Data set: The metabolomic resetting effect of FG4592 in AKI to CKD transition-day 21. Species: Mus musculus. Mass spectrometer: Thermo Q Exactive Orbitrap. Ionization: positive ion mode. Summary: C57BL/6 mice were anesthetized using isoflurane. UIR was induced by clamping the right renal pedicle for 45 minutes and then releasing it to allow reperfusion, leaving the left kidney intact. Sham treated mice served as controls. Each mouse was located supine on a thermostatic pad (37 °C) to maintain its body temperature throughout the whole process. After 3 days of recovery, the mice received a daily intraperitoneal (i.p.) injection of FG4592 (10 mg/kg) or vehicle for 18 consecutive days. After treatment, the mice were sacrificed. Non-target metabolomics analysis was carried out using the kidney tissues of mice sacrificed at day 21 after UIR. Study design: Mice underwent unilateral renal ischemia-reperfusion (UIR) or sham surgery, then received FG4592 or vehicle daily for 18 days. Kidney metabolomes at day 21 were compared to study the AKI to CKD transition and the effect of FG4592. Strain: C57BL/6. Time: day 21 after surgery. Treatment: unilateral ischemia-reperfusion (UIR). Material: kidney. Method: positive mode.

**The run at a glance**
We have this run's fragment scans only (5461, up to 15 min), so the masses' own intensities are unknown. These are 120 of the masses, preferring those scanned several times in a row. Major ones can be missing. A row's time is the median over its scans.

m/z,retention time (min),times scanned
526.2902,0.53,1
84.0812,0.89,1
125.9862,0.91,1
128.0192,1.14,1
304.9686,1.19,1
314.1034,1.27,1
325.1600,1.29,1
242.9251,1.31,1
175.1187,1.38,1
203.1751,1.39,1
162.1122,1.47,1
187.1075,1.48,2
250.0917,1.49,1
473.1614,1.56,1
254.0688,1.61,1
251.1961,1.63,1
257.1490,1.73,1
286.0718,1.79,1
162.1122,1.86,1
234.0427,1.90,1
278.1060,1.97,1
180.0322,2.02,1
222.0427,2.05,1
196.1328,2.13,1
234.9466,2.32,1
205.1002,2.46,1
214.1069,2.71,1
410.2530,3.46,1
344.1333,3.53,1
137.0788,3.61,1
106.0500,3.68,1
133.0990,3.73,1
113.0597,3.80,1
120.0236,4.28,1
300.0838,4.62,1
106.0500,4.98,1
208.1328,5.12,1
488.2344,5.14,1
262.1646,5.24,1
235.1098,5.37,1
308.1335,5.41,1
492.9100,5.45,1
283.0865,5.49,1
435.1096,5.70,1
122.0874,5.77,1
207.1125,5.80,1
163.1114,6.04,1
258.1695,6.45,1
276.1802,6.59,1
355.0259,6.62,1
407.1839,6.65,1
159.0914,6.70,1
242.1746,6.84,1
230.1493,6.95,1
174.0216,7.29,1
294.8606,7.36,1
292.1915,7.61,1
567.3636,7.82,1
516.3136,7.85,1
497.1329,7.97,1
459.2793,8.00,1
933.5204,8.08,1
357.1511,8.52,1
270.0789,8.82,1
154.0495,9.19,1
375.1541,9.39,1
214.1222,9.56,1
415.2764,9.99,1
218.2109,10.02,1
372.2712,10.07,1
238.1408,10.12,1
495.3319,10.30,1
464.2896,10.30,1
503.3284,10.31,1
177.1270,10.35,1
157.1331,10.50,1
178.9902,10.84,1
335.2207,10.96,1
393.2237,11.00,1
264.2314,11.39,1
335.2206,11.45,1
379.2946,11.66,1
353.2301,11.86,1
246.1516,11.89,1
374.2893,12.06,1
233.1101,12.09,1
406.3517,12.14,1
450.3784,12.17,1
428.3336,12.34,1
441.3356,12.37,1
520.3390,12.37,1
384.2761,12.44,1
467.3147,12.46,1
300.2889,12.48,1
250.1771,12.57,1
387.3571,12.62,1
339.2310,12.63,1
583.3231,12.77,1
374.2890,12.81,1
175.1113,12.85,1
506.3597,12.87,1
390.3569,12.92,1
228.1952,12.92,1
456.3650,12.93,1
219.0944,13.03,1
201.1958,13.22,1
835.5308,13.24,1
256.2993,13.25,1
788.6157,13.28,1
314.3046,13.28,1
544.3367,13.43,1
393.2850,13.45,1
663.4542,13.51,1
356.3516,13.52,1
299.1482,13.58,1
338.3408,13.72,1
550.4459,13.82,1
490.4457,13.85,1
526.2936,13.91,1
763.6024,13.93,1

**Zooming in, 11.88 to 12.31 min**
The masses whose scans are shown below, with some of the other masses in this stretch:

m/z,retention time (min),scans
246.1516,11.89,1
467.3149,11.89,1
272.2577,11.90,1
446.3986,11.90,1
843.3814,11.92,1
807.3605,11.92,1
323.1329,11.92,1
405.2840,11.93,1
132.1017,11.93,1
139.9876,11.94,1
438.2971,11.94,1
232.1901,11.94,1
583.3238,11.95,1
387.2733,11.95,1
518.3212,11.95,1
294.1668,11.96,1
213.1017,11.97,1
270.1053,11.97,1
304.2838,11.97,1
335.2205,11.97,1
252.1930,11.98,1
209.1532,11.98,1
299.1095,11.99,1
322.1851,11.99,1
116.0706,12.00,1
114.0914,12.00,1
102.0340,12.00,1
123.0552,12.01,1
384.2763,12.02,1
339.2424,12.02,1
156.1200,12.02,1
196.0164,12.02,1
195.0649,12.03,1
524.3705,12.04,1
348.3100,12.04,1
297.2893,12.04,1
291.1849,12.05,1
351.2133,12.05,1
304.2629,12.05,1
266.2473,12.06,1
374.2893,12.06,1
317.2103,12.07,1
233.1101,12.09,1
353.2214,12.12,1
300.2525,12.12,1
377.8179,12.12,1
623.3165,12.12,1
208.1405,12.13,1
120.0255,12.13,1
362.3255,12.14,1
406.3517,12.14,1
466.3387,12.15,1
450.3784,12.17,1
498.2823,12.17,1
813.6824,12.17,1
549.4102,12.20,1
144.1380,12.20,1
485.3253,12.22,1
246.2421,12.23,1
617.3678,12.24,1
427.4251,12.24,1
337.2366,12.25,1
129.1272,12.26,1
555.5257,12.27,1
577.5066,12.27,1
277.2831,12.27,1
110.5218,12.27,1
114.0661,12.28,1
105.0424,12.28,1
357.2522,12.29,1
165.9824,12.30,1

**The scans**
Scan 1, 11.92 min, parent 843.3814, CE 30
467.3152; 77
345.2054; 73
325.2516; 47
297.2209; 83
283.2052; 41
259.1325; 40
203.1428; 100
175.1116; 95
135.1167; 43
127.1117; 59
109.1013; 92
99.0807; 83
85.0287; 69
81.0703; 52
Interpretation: Low-mass fragments fit 135.1167 C10H15+, 127.1117 C8H15O+, 109.1013 C8H13+, 99.0807 C6H11O+, 85.0287 C4H5O2+, 81.0703 C6H9+. No formula scored well. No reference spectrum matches.

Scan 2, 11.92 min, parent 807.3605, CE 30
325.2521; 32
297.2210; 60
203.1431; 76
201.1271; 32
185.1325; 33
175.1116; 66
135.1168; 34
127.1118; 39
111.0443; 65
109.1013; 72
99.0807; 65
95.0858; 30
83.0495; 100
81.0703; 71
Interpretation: Low-mass fragments fit 135.1168 C10H15+, 127.1118 C8H15O+, 111.0443 C6H7O2+, 109.1013 C8H13+, 99.0807 C6H11O+, 95.0858 C7H11+, 83.0495 C5H7O+, 81.0703 C6H9+. No formula scored well. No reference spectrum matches.

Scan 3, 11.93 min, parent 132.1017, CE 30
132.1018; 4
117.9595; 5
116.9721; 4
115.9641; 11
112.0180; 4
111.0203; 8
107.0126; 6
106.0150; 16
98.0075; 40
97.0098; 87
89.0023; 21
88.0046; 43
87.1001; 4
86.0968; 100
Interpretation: [M+H]+ of C6H13NO2; a weak lead is Leucine, CC(C)CC(N)C(=O)O or something close to it. Much of the strong signal is not assigned to this ion. The spectrum may be mixed.

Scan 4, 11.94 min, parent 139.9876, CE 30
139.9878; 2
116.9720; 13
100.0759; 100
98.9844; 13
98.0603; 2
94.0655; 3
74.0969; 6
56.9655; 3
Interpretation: No formula scored well. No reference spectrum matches.

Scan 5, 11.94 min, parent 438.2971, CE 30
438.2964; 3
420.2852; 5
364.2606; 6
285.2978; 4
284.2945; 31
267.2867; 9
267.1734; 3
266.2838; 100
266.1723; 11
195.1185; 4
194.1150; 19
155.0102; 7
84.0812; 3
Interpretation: Likely the lipid LPE O-16:1 (C21H44NO6P, [M+H]+).
Peak assignments:
  155.0102 C3H8O5P+
  266.2838 C18H36N+
  284.2945 C18H38NO+
  438.2964 C21H45NO6P+ precursor

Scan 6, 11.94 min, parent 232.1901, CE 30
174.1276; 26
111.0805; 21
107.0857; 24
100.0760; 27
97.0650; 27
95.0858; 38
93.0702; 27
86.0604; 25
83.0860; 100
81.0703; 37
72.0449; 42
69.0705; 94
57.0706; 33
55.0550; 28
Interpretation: C12H26NO3+; most likely C12H25NO3 as [M+H]+. No structure assigned.
Peak assignments:
  55.0550 C4H7+
  57.0706 C4H9+
  69.0705 C5H9+
  72.0449 C3H6NO+
  81.0703 C6H9+
  83.0860 C6H11+
  86.0604 C4H8NO+
  93.0702 C7H9+
  95.0858 C7H11+
  97.0650 C6H9O+
  100.0760 C5H10NO+
  107.0857 C8H11+
  111.0805 C7H11O+

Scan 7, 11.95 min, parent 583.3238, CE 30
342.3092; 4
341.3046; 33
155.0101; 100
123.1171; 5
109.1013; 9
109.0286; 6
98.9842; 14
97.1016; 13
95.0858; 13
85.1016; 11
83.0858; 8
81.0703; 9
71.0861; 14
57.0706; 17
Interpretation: A weak lead: LPI 18:0, C27H53O12P, [M+H-H2O]+.
Peak assignments:
  57.0706 C4H9+
  71.0861 C5H11+
  81.0703 C6H9+
  83.0858 C6H11+
  85.1016 C6H13+
  95.0858 C7H11+
  97.1016 C7H13+
  98.9842 H4O4P+
  109.0286 C6H5O2+
  109.1013 C8H13+
  123.1171 C9H15+
  155.0101 C3H8O5P+
  341.3046 C21H41O3+

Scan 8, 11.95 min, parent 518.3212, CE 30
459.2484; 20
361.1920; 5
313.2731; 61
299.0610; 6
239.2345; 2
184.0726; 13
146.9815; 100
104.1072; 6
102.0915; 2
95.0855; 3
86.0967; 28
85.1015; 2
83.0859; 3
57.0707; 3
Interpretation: Likely the lipid LPC 16:0 (C24H50NO7P, [M+Na]+).
Peak assignments:
  86.0967 C5H12N+
  104.1072 C5H14NO+
  146.9815 C2H5NaO4P+
  459.2484 C21H41NaO7P+ loss of C3H9N

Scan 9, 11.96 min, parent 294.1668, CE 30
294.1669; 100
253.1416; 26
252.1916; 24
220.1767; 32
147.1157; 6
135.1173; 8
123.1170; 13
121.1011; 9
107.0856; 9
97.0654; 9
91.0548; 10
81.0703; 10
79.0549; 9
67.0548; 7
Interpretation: Tentative composition C14H25NNaO4+. Another ion of the same compound would help confirm this.
Peak assignments:
  67.0548 C5H7+
  79.0549 C6H7+
  81.0703 C6H9+
  91.0548 C7H7+
  97.0654 C6H9O+
  107.0856 C8H11+
  121.1011 C9H13+
  123.1170 C9H15+
  135.1173 C10H15+
  253.1416 C12H22NaO4+ loss of C2H3N
  294.1669 C14H25NNaO4+ precursor

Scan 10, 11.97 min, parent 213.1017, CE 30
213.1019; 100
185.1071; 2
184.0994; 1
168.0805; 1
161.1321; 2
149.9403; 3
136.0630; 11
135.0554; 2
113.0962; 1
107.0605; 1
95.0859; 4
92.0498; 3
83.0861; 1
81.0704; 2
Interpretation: [M+H]+ of C13H12N2O; best candidate, uncertain: N-(4-anilinophenyl)formamide, O=CNc1ccc(Nc2ccccc2)cc1. Class: Benzene and substituted derivatives.
Peak assignments:
  81.0704 C6H9+
  92.0498 C6H6N+
  107.0605 C6H7N2+
  135.0554 C7H7N2O+ loss of C6H6
  136.0630 C7H8N2O+•
  168.0805 C12H10N+ loss of CH3NO
  184.0994 C12H12N2+•
  185.1071 C12H13N2+ loss of CO
  213.1019 C13H13N2O+ precursor
Structure candidates for C13H12N2O [M+H]+, most likely first:
  N-(4-anilinophenyl)formamide, O=CNc1ccc(Nc2ccccc2)cc1 (0.69)
  other (0.31)

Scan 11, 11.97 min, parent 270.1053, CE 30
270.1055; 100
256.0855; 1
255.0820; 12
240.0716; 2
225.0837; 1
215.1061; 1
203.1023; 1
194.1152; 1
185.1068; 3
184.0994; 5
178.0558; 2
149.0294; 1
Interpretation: Tentative composition C15H16N3S+.
Peak assignments:
  178.0558 C9H10N2S+•
  184.0994 C12H12N2+•
  185.1068 C12H13N2+ loss of C3H3NS
  240.0716 C14H12N2S+•
  255.0820 C14H13N3S+•
  270.1055 C15H16N3S+ precursor

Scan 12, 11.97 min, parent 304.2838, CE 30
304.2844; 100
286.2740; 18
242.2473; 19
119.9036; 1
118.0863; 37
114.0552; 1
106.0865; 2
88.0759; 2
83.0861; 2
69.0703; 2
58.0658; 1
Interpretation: C17H38NO3+; most likely C17H37NO3 as [M+H]+. No structure assigned.
Peak assignments:
  69.0703 C5H9+
  83.0861 C6H11+
  88.0759 C4H10NO+
  106.0865 C4H12NO2+
  118.0863 C5H12NO2+
  242.2473 C15H32NO+ loss of C2H6O2
  286.2740 C17H36NO2+ loss of H2O
  304.2844 C17H38NO3+ precursor
Structure candidates for C17H37NO3 [M+H]+, most likely first:
  CCCCCCCCCCC(O)CCN(CCO)CCO (in silico) (0.15)
  CCCCCCCCCCCC(O)CN(CCO)CCO (in silico) (0.07)
  other (0.78)

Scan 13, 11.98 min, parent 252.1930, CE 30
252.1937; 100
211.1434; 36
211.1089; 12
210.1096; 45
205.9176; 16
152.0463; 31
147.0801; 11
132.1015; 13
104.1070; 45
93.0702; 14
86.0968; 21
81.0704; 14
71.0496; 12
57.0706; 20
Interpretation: C13H27NNaO2+; most likely C13H27NO2 as [M+Na]+. No structure assigned. Class: Fatty Acyls. Another ion of the same compound would help confirm this.
Peak assignments:
  57.0706 C4H9+
  71.0496 C4H7O+
  81.0704 C6H9+
  86.0968 C5H12N+
  93.0702 C7H9+
  104.1070 C5H14NO+
  132.1015 C6H14NO2+
  252.1937 C13H27NNaO2+ precursor

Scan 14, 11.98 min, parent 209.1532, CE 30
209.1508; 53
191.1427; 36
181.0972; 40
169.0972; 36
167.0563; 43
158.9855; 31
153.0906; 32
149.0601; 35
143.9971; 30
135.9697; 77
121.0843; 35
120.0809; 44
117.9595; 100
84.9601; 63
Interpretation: Neutral losses: H2O to 191.1427, C4H8 to 153.0906. No formula scored well. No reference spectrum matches. The spectrum may be mixed.

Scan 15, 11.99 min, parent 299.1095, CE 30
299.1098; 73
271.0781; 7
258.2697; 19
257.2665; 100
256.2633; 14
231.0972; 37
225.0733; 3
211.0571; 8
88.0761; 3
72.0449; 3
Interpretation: Ion formula C12H20NaO7+; adduct and structure open. Much of the strong signal is not assigned to this ion.

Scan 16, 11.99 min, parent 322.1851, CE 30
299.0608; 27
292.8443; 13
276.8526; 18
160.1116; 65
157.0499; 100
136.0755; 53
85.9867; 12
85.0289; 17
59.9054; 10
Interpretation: Low-mass fragments fit 136.0755 C8H10NO+, 85.0289 C4H5O2+. No formula scored well. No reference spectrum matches.

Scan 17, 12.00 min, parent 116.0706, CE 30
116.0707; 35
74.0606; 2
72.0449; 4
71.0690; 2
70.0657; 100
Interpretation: [M+H]+ of C5H9NO2; a weak lead is Proline, O=C(O)C1CCCN1 or something close to it. Class: Carboxylic acids and derivatives.
Peak assignments:
  70.0657 C4H8N+ loss of CH2O2
  72.0449 C3H6NO+ loss of C2H4O
  116.0707 C5H10NO2+ precursor
Structure candidates for C5H9NO2 [M+H]+, most likely first:
  Proline, O=C(O)C1CCCN1 (0.46)
  other (0.54)

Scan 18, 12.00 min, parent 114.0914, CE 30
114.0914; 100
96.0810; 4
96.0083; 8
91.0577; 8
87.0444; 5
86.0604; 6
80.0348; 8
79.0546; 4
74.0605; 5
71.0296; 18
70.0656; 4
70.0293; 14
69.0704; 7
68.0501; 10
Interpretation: C6H12NO+; most likely C6H11NO as [M+H]+. No structure assigned. The spectrum may be mixed.
Peak assignments:
  68.0501 C4H6N+ loss of C2H6O
  69.0704 C5H9+ loss of CH3NO
  70.0293 C3H4NO+ loss of C3H8
  70.0656 C4H8N+ loss of C2H4O
  74.0605 C3H8NO+ loss of C3H4
  79.0546 C6H7+ loss of H2O + NH3
  86.0604 C4H8NO+ loss of C2H4
  96.0810 C6H10N+ loss of H2O
  114.0914 C6H12NO+ precursor

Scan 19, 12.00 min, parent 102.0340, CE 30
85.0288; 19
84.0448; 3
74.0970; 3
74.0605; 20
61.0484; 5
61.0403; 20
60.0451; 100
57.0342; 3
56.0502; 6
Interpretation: No formula scored well. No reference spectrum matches. The spectrum may be mixed.

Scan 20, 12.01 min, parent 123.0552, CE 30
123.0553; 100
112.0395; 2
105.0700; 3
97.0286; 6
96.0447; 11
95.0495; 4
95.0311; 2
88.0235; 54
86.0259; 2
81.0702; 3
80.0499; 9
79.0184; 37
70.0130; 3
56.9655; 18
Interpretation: C6H7N2O+; most likely C6H6N2O as [M+H]+. No structure assigned.

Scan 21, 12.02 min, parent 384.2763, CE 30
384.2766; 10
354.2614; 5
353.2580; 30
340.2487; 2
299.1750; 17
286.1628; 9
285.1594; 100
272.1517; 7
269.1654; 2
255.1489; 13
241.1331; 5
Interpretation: No formula scored well. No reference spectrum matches.

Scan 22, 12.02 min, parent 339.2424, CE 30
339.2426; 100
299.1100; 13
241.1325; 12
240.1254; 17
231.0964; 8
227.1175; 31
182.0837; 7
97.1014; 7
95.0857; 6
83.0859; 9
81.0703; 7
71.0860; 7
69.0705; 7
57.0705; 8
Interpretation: Tentative composition C22H31N2O+.
Peak assignments:
  57.0705 C4H9+
  69.0705 C5H9+
  71.0860 C5H11+
  81.0703 C6H9+
  83.0859 C6H11+
  95.0857 C7H11+
  97.1014 C7H13+
  182.0837 C12H10N2+•
  227.1175 C14H15N2O+
  240.1254 C15H16N2O+•
  339.2426 C22H31N2O+ precursor

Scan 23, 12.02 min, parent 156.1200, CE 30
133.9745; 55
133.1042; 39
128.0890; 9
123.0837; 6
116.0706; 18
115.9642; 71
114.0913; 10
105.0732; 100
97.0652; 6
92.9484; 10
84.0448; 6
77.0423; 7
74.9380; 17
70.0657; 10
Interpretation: No formula scored well. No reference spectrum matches. The spectrum may be mixed.

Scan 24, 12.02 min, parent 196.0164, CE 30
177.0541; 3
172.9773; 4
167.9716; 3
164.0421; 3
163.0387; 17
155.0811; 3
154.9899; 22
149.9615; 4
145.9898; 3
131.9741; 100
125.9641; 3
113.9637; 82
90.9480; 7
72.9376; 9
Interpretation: Reads as inorganic or metal-containing ion.

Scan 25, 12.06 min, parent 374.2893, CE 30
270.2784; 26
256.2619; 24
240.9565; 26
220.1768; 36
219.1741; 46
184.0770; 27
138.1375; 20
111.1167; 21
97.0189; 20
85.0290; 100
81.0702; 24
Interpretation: Tentative composition C20H40NO5+.

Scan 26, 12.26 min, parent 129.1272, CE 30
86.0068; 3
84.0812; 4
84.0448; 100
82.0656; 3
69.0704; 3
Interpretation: Tentative composition C8H17O+. Another ion of the same compound would help confirm this. Much of the strong signal is not assigned to this ion. The spectrum may be mixed.

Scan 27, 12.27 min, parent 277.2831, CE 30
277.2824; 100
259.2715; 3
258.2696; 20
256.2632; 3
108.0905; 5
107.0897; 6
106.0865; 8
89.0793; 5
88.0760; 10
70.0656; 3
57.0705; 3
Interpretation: Low-mass fragments fit 70.0656 C4H8N+, 57.0705 C4H9+. No formula scored well. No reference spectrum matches.

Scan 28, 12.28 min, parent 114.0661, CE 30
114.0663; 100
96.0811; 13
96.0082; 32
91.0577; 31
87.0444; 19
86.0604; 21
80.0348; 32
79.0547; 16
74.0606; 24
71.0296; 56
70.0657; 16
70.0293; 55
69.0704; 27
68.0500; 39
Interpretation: Tentative composition C4H8N3O+. This spectrum alone may not be enough to confirm it. The spectrum may be mixed.

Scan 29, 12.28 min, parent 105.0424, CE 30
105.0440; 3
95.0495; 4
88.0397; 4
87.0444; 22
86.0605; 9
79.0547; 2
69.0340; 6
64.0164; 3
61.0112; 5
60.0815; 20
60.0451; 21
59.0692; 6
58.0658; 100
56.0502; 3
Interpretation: No formula scored well. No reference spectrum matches.

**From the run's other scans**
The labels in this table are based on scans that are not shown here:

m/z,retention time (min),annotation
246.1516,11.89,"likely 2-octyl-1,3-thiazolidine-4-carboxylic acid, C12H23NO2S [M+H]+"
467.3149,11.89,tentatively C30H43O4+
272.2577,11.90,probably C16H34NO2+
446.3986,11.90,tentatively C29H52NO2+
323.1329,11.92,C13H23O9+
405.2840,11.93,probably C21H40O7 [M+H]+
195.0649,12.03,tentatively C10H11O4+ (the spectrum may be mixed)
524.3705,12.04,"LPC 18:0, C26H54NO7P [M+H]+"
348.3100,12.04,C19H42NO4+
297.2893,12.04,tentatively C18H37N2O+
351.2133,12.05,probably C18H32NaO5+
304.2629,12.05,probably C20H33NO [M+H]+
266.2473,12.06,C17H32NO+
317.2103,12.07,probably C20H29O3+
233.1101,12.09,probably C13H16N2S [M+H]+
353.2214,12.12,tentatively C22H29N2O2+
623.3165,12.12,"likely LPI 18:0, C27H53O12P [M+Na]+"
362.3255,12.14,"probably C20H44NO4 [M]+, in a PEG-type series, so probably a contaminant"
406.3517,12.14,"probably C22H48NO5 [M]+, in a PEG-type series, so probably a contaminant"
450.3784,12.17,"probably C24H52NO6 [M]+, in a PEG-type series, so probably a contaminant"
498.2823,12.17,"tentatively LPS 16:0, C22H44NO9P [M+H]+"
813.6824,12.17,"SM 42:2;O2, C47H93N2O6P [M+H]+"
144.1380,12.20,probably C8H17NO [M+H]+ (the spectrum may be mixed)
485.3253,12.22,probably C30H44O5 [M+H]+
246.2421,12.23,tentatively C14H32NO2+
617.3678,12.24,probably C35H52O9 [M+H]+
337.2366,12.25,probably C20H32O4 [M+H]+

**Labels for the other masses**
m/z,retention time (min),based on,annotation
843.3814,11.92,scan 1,no label
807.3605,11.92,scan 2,no label
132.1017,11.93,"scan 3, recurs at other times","tentatively Leucine or an isomer, C6H13NO2 [M+H]+ (the spectrum may be mixed) (perhaps background, or a peak's tail)"
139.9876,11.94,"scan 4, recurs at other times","no label (perhaps background, or a peak's tail)"
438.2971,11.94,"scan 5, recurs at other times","likely LPE O-16:1, C21H44NO6P [M+H]+ (perhaps background, or a peak's tail)"
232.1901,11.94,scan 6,probably C12H25NO3 [M+H]+
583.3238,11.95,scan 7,"tentatively LPI 18:0, C27H53O12P [M+H-H2O]+"
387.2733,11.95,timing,probably [M+H-H2O]+ of the molecule that gives 405.2840 (C21H40O7)
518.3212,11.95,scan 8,"likely LPC 16:0, C24H50NO7P [M+Na]+"
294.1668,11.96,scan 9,tentatively C14H25NNaO4+
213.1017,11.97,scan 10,"tentatively N-(4-anilinophenyl)formamide, C13H12N2O [M+H]+, usually a lab contaminant"
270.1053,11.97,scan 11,tentatively C15H16N3S+
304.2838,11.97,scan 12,probably C17H37NO3 [M+H]+
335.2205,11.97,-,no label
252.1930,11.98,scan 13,probably C13H27NO2 [M+Na]+
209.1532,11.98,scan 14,no label
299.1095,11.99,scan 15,probably C12H20NaO7+ (the spectrum may be mixed)
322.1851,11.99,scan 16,no label
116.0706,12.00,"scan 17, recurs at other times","tentatively Proline or an isomer, C5H9NO2 [M+H]+ (perhaps background, or a peak's tail)"
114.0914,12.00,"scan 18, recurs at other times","probably C6H11NO [M+H]+ (the spectrum may be mixed) (perhaps background, or a peak's tail)"
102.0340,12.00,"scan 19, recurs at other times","no label (perhaps background, or a peak's tail)"
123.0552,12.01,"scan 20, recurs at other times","probably C6H6N2O [M+H]+ (perhaps background, or a peak's tail)"
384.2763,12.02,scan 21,no label
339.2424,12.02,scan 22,tentatively C22H31N2O+
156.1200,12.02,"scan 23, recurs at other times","no label (perhaps background, or a peak's tail)"
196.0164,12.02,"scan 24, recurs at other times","probably an inorganic or metal-containing ion (perhaps background, or a peak's tail)"
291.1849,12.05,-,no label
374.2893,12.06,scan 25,tentatively C20H40NO5+
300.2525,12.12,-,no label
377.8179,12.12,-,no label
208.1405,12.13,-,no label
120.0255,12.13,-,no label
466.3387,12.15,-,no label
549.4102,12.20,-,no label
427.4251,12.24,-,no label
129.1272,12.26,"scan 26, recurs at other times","tentatively C8H17O+ (the spectrum may be mixed) (perhaps background, or a peak's tail)"
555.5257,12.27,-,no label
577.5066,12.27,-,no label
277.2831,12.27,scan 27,no label
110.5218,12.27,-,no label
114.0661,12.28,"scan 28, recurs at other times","tentatively C4H8N3O+ (the spectrum may be mixed) (perhaps background, or a peak's tail)"
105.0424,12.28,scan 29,no label
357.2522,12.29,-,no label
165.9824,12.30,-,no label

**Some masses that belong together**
- At 11.93 min, 2 masses probably come from one molecule, C21H40O7: 405.2840 [M+H]+ and 387.2733 [M+H-H2O]+.